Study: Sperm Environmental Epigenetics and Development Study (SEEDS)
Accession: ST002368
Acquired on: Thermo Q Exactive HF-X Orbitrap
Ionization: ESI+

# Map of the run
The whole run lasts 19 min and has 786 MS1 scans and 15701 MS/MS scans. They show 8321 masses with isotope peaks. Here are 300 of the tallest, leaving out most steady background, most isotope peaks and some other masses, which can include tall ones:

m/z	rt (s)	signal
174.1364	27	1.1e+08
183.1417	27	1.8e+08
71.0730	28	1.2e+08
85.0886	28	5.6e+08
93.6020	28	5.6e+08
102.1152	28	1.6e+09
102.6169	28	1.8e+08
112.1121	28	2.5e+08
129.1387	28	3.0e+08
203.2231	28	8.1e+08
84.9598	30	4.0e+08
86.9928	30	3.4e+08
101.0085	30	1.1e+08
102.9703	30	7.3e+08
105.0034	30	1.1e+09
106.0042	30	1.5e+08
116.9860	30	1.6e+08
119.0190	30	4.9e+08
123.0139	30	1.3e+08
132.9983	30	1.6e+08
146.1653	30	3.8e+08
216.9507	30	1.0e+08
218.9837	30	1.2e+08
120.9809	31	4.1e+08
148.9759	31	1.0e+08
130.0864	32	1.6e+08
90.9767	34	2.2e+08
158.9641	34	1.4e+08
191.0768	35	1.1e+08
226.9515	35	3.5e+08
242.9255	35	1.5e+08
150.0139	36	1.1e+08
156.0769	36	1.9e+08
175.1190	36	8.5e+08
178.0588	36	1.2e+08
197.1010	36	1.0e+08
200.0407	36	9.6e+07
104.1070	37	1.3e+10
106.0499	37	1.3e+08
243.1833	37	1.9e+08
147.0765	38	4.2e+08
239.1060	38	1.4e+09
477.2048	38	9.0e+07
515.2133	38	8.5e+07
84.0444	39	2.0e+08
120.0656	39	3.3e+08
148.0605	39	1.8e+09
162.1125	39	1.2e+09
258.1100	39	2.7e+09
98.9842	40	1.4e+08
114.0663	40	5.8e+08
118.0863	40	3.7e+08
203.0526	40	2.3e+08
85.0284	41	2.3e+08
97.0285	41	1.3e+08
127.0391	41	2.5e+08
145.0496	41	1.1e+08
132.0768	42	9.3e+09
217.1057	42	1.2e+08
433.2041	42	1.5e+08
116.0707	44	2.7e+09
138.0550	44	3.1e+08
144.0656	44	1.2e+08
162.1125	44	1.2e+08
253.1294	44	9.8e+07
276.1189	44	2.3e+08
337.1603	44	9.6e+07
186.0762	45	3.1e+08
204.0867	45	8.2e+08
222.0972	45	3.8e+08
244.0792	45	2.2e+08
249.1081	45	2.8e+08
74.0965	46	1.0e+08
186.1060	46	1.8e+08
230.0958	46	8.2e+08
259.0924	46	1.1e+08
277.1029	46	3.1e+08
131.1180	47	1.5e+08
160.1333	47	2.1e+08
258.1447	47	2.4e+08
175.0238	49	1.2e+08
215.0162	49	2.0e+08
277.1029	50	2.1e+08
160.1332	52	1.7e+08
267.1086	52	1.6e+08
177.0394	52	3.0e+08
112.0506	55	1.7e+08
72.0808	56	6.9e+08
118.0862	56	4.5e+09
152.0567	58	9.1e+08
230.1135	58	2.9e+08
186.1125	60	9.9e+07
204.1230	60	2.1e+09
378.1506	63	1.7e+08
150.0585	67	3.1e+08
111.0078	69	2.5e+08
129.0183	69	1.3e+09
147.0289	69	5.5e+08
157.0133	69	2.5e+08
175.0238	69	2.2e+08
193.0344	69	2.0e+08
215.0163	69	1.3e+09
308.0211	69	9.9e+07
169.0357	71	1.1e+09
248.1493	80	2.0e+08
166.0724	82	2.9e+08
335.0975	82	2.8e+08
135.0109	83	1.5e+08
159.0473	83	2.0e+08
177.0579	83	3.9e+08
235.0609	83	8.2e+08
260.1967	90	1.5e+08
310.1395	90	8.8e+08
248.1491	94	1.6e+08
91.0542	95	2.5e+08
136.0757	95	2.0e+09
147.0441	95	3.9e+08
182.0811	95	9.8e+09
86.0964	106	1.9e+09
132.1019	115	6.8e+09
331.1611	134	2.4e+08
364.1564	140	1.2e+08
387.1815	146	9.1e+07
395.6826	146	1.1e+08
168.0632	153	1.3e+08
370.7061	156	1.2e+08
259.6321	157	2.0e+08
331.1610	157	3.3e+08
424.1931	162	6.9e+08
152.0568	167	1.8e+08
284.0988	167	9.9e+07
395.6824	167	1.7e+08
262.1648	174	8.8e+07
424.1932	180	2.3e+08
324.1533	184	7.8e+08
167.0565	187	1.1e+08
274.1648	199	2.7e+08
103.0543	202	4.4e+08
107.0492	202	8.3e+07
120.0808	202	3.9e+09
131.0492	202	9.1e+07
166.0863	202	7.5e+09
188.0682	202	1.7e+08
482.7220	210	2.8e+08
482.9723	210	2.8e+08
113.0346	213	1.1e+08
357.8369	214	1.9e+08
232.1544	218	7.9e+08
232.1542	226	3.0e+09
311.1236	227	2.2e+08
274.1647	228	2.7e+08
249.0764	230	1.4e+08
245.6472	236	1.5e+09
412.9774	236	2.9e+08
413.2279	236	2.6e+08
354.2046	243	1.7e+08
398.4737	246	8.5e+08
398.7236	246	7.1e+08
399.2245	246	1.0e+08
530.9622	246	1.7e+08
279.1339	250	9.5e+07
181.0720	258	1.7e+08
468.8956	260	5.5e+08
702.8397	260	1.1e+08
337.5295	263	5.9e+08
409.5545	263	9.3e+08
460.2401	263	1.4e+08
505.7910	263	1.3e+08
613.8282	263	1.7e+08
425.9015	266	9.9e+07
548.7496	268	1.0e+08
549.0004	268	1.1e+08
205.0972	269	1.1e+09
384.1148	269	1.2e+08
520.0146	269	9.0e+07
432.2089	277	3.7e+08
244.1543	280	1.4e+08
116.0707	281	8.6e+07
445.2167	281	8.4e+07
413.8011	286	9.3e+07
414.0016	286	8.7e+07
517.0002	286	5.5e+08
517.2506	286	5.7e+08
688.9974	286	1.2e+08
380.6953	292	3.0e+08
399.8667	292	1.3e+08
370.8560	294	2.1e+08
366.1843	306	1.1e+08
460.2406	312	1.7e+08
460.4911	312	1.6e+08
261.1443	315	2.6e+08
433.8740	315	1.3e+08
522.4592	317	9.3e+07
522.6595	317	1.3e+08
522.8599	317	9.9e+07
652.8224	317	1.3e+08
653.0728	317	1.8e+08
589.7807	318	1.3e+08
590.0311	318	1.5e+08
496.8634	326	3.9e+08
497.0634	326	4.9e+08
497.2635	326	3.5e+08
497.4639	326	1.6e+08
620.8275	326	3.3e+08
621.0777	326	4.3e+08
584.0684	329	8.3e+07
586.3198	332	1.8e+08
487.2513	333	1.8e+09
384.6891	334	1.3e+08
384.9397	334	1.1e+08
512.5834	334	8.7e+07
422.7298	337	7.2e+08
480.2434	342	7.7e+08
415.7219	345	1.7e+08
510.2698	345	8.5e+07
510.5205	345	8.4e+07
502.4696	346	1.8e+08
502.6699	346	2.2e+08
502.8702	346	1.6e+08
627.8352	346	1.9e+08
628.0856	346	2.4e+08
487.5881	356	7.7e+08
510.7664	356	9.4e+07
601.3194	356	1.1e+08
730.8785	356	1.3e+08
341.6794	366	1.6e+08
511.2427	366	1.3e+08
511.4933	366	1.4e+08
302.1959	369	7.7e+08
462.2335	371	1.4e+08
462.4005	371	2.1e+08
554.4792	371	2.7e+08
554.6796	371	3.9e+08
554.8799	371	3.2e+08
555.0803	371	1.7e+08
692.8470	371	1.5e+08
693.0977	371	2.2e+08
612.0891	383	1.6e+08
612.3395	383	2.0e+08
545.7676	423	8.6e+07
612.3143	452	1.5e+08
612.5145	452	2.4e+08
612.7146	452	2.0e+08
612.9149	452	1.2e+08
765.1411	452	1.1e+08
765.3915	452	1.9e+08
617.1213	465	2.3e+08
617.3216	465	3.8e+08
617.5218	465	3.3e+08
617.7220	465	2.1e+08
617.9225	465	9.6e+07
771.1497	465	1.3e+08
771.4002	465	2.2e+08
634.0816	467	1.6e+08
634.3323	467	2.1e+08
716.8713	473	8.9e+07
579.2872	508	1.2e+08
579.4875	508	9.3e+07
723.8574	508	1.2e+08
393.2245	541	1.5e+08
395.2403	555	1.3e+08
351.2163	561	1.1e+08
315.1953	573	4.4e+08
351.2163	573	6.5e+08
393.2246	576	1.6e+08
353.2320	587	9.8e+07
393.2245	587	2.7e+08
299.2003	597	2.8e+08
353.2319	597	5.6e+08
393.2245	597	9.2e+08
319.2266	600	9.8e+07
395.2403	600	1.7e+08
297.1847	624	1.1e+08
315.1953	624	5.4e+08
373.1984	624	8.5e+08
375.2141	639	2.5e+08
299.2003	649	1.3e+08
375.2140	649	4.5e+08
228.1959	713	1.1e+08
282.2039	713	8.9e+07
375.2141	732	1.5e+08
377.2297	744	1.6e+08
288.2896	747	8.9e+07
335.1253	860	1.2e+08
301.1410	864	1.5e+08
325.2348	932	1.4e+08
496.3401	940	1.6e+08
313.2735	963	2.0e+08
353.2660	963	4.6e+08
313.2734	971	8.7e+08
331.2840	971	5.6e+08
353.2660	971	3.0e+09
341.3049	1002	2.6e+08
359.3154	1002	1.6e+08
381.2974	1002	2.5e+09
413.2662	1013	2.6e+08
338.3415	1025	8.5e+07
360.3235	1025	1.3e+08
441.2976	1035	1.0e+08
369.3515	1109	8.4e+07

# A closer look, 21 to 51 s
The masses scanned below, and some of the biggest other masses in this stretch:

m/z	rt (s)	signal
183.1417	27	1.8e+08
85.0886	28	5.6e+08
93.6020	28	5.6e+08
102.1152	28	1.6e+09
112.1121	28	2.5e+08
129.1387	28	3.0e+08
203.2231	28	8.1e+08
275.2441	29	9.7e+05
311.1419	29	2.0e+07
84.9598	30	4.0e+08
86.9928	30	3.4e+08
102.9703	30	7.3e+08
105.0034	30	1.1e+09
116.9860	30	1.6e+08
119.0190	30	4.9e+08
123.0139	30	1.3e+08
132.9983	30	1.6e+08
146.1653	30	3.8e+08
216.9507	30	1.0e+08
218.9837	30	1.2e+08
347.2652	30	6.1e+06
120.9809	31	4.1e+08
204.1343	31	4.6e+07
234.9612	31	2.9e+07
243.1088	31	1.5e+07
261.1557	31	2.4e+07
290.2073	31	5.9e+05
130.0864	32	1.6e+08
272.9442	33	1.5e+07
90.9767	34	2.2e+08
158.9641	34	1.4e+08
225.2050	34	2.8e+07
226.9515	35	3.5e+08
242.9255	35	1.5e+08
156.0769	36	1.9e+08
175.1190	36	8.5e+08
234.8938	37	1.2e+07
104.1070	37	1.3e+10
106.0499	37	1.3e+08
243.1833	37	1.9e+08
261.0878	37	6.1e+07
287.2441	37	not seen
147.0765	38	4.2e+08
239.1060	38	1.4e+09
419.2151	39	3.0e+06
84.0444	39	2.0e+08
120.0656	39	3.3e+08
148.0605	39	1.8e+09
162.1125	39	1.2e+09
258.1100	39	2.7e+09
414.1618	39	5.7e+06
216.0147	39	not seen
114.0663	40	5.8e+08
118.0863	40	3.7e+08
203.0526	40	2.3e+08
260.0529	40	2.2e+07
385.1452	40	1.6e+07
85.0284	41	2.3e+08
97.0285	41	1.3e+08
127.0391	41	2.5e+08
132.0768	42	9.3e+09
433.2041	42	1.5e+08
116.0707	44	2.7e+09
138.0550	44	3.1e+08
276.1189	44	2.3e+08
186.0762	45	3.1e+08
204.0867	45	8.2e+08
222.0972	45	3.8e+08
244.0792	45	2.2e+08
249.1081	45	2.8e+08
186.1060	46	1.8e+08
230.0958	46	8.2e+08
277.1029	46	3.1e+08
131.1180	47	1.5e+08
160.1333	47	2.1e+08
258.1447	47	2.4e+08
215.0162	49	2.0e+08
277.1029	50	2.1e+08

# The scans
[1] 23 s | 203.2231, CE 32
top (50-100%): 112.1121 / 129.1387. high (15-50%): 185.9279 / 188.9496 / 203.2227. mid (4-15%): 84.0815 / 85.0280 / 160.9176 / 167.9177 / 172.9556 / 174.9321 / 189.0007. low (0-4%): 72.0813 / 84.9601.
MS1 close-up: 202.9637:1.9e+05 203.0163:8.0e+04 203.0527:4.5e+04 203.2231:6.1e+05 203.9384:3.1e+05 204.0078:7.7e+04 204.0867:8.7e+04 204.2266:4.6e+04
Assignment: Composition C10H27N4+; not identified further. A better scan would help confirm this. The spectrum may be mixed.

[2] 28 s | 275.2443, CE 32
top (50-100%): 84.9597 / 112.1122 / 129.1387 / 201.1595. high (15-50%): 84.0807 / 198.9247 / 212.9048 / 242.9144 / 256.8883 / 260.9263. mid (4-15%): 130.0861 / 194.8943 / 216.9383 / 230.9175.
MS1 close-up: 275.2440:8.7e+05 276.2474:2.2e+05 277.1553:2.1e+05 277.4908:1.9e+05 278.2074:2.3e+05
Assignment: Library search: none. No confident formula. By mass alone: 130.0861 C6H12NO2+, 129.1387 C7H17N2+, 112.1122 C7H14N+, 84.0807 C5H10N+. Possible markers: 84.0807 (lysine or pipecolate immonium).

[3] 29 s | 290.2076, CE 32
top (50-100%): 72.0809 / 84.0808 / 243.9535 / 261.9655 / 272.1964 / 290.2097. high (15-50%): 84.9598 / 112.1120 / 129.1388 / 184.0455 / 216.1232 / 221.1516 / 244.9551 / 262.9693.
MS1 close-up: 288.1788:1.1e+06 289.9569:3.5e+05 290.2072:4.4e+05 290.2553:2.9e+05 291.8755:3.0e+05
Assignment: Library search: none. No confident formula. Precursor loses H2O to 272.1964. By mass alone: 129.1388 C7H17N2+, 112.1120 C7H14N+, 84.0808 C5H10N+, 72.0809 C4H10N+. Possible markers: 84.0808 (lysine or pipecolate immonium). The spectrum may be mixed.

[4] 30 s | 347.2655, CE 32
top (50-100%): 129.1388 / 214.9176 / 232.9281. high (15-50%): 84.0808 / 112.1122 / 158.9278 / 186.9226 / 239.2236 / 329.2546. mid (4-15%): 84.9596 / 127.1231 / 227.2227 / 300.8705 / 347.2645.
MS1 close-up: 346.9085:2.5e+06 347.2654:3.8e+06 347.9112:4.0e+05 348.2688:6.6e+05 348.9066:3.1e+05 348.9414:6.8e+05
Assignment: Composition C16H35N4O4+; not identified further. Confidence 0.95.
Assigned peaks:
- 347.2645: C16H35N4O4+ (precursor)
- 329.2546: C16H33N4O3+ loss of H2O
- 239.2236: C13H27N4+
- 227.2227: C12H27N4+
- 129.1388: C7H17N2+
- 127.1231: C7H15N2+
- 112.1122: C7H14N+
- 84.0808: C5H10N+
Chance of each structure for C16H34N4O4 [M+H]+:
- OCC(O)C(O)C(O)C1=NCCCNCCCCNCCCNC1 (in silico) (0.15)
- other (0.85)

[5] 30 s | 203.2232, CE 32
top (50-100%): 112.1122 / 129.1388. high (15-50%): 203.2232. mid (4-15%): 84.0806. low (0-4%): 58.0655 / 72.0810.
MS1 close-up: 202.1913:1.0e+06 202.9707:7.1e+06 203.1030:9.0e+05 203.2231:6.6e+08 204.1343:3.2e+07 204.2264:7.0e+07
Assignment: Likely formula C10H26N4 ([M+H]+, ion C10H27N4+). Confidence 1.00. Likely class: Organonitrogen compounds.
Assigned peaks:
- 203.2232: C10H27N4+ (precursor)
- 129.1388: C7H17N2+ loss of C3H10N2
- 84.0806: C5H10N+

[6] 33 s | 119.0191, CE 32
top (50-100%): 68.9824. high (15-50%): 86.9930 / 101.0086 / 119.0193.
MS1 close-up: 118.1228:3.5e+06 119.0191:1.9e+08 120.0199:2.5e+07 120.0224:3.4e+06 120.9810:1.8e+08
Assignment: Probably not a sample metabolite as such: magnesium adduct ion, MgC2H7O4+. Confidence 0.69.

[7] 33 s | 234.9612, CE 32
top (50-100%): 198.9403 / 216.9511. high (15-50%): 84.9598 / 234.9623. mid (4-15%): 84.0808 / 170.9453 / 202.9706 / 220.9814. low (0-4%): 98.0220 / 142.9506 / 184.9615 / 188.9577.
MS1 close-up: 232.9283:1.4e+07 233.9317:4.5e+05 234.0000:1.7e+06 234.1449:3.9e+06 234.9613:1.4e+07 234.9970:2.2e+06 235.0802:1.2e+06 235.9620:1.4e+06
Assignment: Likely inorganic or metal-containing ion. Confidence 0.80.

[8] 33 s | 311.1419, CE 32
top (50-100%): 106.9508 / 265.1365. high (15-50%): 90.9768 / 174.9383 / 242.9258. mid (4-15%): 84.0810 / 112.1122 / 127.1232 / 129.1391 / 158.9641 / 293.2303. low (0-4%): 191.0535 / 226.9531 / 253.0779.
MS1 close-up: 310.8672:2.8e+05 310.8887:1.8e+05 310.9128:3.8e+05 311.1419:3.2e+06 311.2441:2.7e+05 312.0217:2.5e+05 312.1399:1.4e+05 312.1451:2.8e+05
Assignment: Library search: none. No confident formula. Precursor loses CH2O2 to 265.1365. By mass alone: 129.1391 C7H17N2+, 127.1232 C7H15N2+, 112.1122 C7H14N+, 84.0810 C5H10N+.

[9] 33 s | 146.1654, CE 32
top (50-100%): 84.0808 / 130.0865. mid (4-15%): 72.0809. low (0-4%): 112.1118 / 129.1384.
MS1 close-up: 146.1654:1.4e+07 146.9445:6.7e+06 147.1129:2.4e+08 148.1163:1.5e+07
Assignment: Best structure, with high confidence: spermidine, NCCCCNCCCN (C7H19N3, [M+H]+). Some main peaks are unassigned, so the spectrum may be mixed.

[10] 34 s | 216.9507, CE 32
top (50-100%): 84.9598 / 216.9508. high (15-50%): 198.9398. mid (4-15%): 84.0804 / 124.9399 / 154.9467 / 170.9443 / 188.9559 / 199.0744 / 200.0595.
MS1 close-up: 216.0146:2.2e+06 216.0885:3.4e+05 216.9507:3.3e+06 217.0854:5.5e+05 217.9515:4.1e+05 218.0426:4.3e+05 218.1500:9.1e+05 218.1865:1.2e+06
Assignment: Likely inorganic or metal-containing ion. Confidence 0.80.

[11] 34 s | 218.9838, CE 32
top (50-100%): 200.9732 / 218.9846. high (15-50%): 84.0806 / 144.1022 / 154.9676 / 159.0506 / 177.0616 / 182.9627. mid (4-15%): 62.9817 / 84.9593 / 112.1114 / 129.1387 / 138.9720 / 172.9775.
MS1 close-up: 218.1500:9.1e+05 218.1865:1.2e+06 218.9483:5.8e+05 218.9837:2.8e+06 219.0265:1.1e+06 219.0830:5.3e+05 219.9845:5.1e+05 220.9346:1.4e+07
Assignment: Best ion formula, uncertain: C7H4N2NaO3S+. The call may need more than this one scan.

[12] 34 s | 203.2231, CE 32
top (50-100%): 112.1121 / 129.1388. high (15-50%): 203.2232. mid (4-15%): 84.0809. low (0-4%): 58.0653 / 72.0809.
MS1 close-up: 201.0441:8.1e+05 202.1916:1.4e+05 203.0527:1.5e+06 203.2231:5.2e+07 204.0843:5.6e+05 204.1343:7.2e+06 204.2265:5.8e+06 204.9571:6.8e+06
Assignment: Likely formula C10H26N4 ([M+H]+, ion C10H27N4+). Confidence 1.00. Likely class: Organonitrogen compounds.
Assigned peaks:
- 203.2232: C10H27N4+ (precursor)
- 129.1388: C7H17N2+ loss of C3H10N2
- 84.0809: C5H10N+

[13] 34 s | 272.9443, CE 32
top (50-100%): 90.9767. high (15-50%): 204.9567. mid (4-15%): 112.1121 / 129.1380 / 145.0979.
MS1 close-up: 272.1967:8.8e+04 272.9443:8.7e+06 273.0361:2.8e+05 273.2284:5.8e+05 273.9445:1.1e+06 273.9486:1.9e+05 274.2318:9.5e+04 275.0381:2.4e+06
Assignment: Likely inorganic or metal-containing ion. A better scan would help confirm this. Confidence 0.78.

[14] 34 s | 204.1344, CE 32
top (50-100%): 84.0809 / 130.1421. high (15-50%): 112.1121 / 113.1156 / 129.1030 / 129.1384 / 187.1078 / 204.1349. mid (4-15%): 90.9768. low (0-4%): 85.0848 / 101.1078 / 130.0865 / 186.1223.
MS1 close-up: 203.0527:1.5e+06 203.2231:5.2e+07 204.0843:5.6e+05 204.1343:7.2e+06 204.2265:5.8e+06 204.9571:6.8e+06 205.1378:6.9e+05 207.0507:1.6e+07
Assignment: Tentatively lysylglycine, NCCCCC(N)C(=O)NCC(=O)O or a related isomer (C8H17N3O3, [M+H]+). Confidence 0.64.
Assigned peaks:
- 204.1349: C8H18N3O3+ (precursor)
- 187.1078: C8H15N2O3+ loss of NH3
- 129.1384: C7H17N2+ loss of CHNO3
- 129.1030: C6H13N2O+ loss of C2H5NO2
- 112.1121: C7H14N+ loss of CH4N2O3
- 84.0809: C5H10N+

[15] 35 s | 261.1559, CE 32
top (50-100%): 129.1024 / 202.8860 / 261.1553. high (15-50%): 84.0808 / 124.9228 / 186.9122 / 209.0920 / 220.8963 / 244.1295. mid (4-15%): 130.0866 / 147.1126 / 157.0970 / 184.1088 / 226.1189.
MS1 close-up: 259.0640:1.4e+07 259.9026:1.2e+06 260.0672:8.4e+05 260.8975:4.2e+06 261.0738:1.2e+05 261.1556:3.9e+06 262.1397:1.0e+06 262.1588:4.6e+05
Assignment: Best ion formula, uncertain: C10H21N4O4+. Another ion of the same compound would help confirm this. Some main peaks are unassigned, so the spectrum may be mixed. The spectrum may be mixed.

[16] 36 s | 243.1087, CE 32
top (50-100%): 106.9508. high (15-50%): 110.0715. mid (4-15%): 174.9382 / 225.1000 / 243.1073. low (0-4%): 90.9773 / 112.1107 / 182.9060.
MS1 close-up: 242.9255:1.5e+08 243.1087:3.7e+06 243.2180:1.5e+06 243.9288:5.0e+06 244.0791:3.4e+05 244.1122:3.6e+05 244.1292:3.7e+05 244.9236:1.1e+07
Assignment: Composition C9H15N4O4+; not identified further. Some main peaks are unassigned, so the spectrum may be mixed. The spectrum may be mixed.

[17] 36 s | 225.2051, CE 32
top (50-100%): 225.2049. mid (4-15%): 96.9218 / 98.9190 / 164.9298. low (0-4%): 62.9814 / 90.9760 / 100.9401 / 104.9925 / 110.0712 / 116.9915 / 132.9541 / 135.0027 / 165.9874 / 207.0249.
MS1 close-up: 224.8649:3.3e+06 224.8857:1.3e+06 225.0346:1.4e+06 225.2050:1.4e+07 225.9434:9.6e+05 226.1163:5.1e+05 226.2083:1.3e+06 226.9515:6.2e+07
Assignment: Composition C10H26N4Na+; not identified further. Another ion of the same compound would help confirm this.

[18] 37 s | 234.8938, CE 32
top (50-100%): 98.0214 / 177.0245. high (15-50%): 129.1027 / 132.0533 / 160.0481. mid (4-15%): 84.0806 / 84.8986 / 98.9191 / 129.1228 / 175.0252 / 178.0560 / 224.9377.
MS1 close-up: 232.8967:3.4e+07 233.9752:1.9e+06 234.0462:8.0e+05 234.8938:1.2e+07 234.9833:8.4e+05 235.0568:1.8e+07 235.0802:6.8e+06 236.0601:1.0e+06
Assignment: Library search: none. No confident formula. The spectrum may be mixed.

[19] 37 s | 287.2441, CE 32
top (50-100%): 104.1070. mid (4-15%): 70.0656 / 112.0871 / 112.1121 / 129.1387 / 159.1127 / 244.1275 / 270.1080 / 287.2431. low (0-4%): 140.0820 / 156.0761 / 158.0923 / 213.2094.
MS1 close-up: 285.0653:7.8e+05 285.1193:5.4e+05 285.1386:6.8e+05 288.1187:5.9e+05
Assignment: Tentatively N1,N12-Diacetylspermine, CC(=O)NCCCNCCCCNCCCNC(C)=O (C14H30N4O2, [M+H]+). A better scan would help confirm this. Confidence 0.62.
Assigned peaks:
- 287.2431: C14H31N4O2+ (precursor)
- 159.1127: C7H15N2O2+
- 129.1387: C7H17N2+
- 112.1121: C7H14N+
- 112.0871: C5H10N3+
- 104.1070: C5H14NO+
- 70.0656: C4H8N+
Chance of each structure for C14H30N4O2 [M+H]+:
- N1,N12-Diacetylspermine, CC(=O)NCCCNCCCCNCCCNC(C)=O (0.62)
- other (0.38)

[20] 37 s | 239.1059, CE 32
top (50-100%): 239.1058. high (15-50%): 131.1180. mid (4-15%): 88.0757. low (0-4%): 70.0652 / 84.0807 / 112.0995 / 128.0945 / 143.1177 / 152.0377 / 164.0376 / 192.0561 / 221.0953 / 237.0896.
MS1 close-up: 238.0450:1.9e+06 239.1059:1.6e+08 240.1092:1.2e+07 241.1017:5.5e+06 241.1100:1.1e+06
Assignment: Level 2: 4-(2-Hydroxyethyl)-1-piperazineethanesulfonic acid | C8H18N2O4S | [M+H]+ | C1CN(CCS(=O)(=O)[O-])CC[NH+]1CCO Regioisomers cannot be ruled out by MS2.
Assigned peaks:
- 239.1058: C8H19N2O4S+ (precursor)
- 221.0953: C8H17N2O3S+ loss of H2O
- 164.0376: C5H10NO3S+ loss of C3H9NO
- 152.0377: C4H10NO3S+ loss of C4H9NO
- 143.1177: C7H15N2O+ loss of CH4O3S
- 131.1180: C6H15N2O+
- 88.0757: C4H10NO+
- 84.0807: C5H10N+
- 70.0652: C4H8N+

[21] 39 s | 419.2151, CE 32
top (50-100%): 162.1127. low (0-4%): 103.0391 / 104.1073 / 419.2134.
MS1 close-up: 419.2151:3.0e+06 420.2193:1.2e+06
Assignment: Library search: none. No confident formula. By mass alone: 162.1127 C7H16NO3+.

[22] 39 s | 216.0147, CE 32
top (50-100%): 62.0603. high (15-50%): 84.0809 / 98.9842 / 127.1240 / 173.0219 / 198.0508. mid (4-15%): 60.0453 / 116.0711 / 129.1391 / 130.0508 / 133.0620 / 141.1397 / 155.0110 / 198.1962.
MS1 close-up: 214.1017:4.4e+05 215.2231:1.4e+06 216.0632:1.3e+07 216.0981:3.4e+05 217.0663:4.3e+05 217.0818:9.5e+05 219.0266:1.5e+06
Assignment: Likely inorganic or metal-containing ion. A better scan would help confirm this. Confidence 0.78.

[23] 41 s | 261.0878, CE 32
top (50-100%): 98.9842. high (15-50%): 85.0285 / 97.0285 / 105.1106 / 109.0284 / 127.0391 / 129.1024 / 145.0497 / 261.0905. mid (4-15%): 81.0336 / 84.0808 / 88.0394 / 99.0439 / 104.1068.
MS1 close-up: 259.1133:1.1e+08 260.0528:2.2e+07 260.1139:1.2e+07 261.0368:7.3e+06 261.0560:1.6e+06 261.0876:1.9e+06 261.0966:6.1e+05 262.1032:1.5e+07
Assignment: Comes out with scan 20, and together they fit one molecule, C8H18N2O4S, as [M+H]+ there and [M+Na]+ here. Without that clue: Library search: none. Tentative formulas, best first: C8H18N2NaO4S+, score 0.12. By mass alone: 145.0497 C6H9O4+, 127.0391 C6H7O3+, 109.0284 C6H5O2+, 99.0439 C5H7O2+, 97.0285 C5H5O2+, 88.0394 C3H6NO2+, 85.0285 C4H5O2+, 81.0336 C5H5O+. The spectrum may be mixed.

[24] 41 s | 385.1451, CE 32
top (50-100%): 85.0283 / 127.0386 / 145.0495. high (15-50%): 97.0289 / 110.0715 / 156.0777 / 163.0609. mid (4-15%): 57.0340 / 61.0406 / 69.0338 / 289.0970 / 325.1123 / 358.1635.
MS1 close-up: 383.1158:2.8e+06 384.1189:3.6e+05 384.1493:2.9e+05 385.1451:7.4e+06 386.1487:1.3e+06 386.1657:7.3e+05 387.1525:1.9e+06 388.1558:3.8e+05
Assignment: Best ion formula, uncertain: C13H25N2O11+. Confidence 0.63.
Assigned peaks:
- 325.1123: C12H21O10+ loss of CH4N2O
- 163.0609: C6H11O5+
- 145.0495: C6H9O4+
- 127.0386: C6H7O3+
- 97.0289: C5H5O2+
- 85.0283: C4H5O2+
- 69.0338: C4H5O+
- 57.0340: C3H5O+

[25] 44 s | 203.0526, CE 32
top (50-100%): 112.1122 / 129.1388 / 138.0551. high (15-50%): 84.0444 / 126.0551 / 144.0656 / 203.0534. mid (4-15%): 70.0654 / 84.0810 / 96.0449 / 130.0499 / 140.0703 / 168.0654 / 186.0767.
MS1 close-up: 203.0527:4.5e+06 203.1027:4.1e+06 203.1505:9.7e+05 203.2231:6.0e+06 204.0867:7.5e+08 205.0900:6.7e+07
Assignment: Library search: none. No confident formula. By mass alone: 138.0551 C7H8NO2+, 130.0499 C5H8NO3+, 126.0551 C6H8NO2+, 96.0449 C5H6NO+, 84.0444 C4H6NO+. Possible markers: 84.0444 (glutamate or glutamine fragment). The spectrum may be mixed.

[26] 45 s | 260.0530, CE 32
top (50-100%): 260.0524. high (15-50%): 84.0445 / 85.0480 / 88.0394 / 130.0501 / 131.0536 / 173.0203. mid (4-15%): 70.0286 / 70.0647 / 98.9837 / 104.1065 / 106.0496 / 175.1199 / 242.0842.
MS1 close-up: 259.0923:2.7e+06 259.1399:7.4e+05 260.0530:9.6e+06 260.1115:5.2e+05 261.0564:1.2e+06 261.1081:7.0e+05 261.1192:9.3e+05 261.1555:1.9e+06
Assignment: Tentatively glycero-3-phosphoserine, NC(COP(=O)(O)OCC(O)CO)C(=O)O (C6H14NO8P, [M+H]+). Confidence 0.52.
Assigned peaks:
- 260.0524: C6H15NO8P+ (precursor)
- 173.0203: C3H10O6P+ loss of C3H5NO2
- 130.0501: C5H8NO3+
- 106.0496: C3H8NO3+
- 104.1065: C5H14NO+
- 98.9837: H4O4P+
- 88.0394: C3H6NO2+
- 84.0445: C4H6NO+
- 70.0647: C4H8N+
- 70.0286: C3H4NO+
Chance of each structure for C6H14NO8P [M+H]+:
- glycero-3-phosphoserine, NC(COP(=O)(O)OCC(O)CO)C(=O)O (0.52)
- NC(COP(=O)(O)OC(CO)CO)C(=O)O (0.06)
- other (0.42)

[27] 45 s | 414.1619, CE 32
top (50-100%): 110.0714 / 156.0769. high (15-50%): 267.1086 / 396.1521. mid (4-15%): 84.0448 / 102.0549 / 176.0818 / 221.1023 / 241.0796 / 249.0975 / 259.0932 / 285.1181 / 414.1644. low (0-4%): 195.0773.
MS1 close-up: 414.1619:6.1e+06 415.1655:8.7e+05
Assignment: Tentatively NC(CCC(=O)O)C(=O)NC(CCC(=O)O)C(=O)NC(Cc1cnc[nH]1)C(=O)O or a related isomer (C16H23N5O8, [M+H]+). Confidence 0.64.
Assigned peaks:
- 414.1644: C16H24N5O8+ (precursor)
- 396.1521: C16H22N5O7+ loss of H2O
- 259.0932: C10H15N2O6+
- 221.1023: C9H17O6+
- 176.0818: C9H10N3O+
- 156.0769: C6H10N3O2+
- 110.0714: C5H8N3+
- 102.0549: C4H8NO2+
- 84.0448: C4H6NO+

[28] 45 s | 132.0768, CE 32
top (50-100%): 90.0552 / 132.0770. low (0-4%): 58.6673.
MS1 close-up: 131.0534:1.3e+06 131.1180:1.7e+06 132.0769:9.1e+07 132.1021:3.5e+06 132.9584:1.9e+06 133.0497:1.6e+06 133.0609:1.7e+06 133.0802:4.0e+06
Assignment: Likely formula C4H9N3O2 ([M+H]+, ion C4H10N3O2+). A better scan would help confirm this. Confidence 0.88.
Assigned peaks:
- 132.0770: C4H10N3O2+ (precursor)
- 90.0552: C3H8NO2+ loss of CH2N2
Chance of each structure for C4H9N3O2 [M+H]+:
- Creatine, CN(CC(=O)O)C(=N)N (0.19)
- 2-carbamimidamidopropanoic acid, CC(NC(=N)N)C(=O)O (0.03)
- other (0.78)

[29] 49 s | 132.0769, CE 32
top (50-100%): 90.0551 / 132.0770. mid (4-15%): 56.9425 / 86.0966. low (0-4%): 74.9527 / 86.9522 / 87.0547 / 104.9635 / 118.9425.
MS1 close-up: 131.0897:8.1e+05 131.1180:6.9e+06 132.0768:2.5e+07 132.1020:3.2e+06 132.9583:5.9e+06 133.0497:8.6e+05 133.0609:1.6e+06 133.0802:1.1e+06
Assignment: [M+H]+ of C4H9N3O2, probably Creatine, CN(CC(=O)O)C(=N)N. Confidence 0.76. Likely class: Carboxylic acids and derivatives.
Assigned peaks:
- 132.0770: C4H10N3O2+ (precursor)
- 90.0551: C3H8NO2+ loss of CH2N2
Chance of each structure for C4H9N3O2 [M+H]+:
- Creatine, CN(CC(=O)O)C(=N)N (0.76)
- other (0.24)

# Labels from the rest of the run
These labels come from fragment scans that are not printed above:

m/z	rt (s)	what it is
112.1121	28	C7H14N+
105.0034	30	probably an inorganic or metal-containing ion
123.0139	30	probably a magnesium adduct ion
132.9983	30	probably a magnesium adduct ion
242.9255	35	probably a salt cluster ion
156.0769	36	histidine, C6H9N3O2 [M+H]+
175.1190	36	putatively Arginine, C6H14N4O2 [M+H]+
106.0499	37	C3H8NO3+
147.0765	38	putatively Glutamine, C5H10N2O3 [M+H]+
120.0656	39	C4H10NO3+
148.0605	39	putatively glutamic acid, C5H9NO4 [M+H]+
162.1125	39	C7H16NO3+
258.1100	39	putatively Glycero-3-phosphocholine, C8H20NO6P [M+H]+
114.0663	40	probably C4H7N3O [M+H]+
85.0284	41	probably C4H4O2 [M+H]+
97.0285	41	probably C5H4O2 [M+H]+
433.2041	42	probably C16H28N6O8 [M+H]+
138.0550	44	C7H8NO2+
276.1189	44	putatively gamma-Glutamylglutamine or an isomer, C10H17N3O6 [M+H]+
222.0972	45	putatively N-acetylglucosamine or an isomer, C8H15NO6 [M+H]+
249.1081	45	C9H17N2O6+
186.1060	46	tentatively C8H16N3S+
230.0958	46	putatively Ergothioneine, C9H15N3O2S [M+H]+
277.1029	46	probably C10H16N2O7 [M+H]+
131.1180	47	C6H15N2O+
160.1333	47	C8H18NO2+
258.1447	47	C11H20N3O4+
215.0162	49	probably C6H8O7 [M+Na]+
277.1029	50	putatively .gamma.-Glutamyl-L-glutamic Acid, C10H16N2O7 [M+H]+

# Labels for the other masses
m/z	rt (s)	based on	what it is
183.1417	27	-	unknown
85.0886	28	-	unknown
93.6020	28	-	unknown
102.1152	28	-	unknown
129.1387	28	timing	probably [M+H-NH3]+ of the molecule that gives 146.1653 (likely spermidine)
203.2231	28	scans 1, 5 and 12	probably C10H26N4 [M+H]+
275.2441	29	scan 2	unknown
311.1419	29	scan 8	unknown
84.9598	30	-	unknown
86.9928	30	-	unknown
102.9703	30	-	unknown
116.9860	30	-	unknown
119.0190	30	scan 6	probably a magnesium adduct ion
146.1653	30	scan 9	likely spermidine, C7H19N3 [M+H]+ (the spectrum may be mixed)
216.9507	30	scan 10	probably an inorganic or metal-containing ion
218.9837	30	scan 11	tentatively C7H4N2NaO3S+
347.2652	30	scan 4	C16H35N4O4+
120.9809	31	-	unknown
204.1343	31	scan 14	tentatively lysylglycine or an isomer, C8H17N3O3 [M+H]+
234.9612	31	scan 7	probably an inorganic or metal-containing ion
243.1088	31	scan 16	probably C9H15N4O4+ (the spectrum may be mixed)
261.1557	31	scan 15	tentatively C10H21N4O4+ (the spectrum may be mixed)
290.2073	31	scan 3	unknown
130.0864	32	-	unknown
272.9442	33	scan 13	probably an inorganic or metal-containing ion
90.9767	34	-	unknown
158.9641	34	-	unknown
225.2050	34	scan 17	probably C10H26N4Na+
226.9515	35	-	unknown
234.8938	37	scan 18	unknown
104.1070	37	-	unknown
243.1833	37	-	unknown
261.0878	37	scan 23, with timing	probably [M+Na]+ of the molecule that gives 239.1060 (C8H18N2O4S), usually a lab contaminant
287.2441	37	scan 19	tentatively N1,N12-Diacetylspermine, C14H30N4O2 [M+H]+ (not in the survey scan, so doubtful)
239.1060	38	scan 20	putatively 4-(2-Hydroxyethyl)-1-piperazineethanesulfonic acid, C8H18N2O4S [M+H]+, usually a lab contaminant
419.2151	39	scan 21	unknown
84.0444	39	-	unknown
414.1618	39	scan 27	tentatively NC(CCC(=O)O)C(=O)NC(CCC(=O)O)C(=O)NC(Cc1cnc[nH]1)C(=O)O or an isomer, C16H23N5O8 [M+H]+
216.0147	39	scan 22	probably an inorganic or metal-containing ion (not in the survey scan, so doubtful)
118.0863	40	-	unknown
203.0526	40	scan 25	unknown
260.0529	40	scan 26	tentatively glycero-3-phosphoserine, C6H14NO8P [M+H]+
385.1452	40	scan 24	tentatively C13H25N2O11+
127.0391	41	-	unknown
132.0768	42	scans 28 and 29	likely Creatine, C4H9N3O2 [M+H]+
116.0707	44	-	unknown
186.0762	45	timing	probably [M+H-2H2O]+ of the molecule that gives 222.0972 (putatively N-acetylglucosamine or an isomer)
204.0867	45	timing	probably [M+H-H2O]+ of the molecule that gives 222.0972 (putatively N-acetylglucosamine or an isomer)
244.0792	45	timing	probably [M+Na]+ of the molecule that gives 222.0972 (putatively N-acetylglucosamine or an isomer)

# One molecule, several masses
- At 30 s, 2 masses probably come from one molecule, likely spermidine (C7H19N3): 146.1653 [M+H]+ and 129.1387 [M+H-NH3]+.
- At 38 s, 2 masses probably come from one molecule, putatively 4-(2-Hydroxyethyl)-1-piperazineethanesulfonic acid (C8H18N2O4S), usually a lab contaminant: 239.1060 [M+H]+ and 261.0878 [M+Na]+.
- At 45 s, 4 masses probably come from one molecule, putatively N-acetylglucosamine or an isomer (C8H15NO6): 222.0972 [M+H]+, 244.0792 [M+Na]+, 204.0867 [M+H-H2O]+ and 186.0762 [M+H-2H2O]+.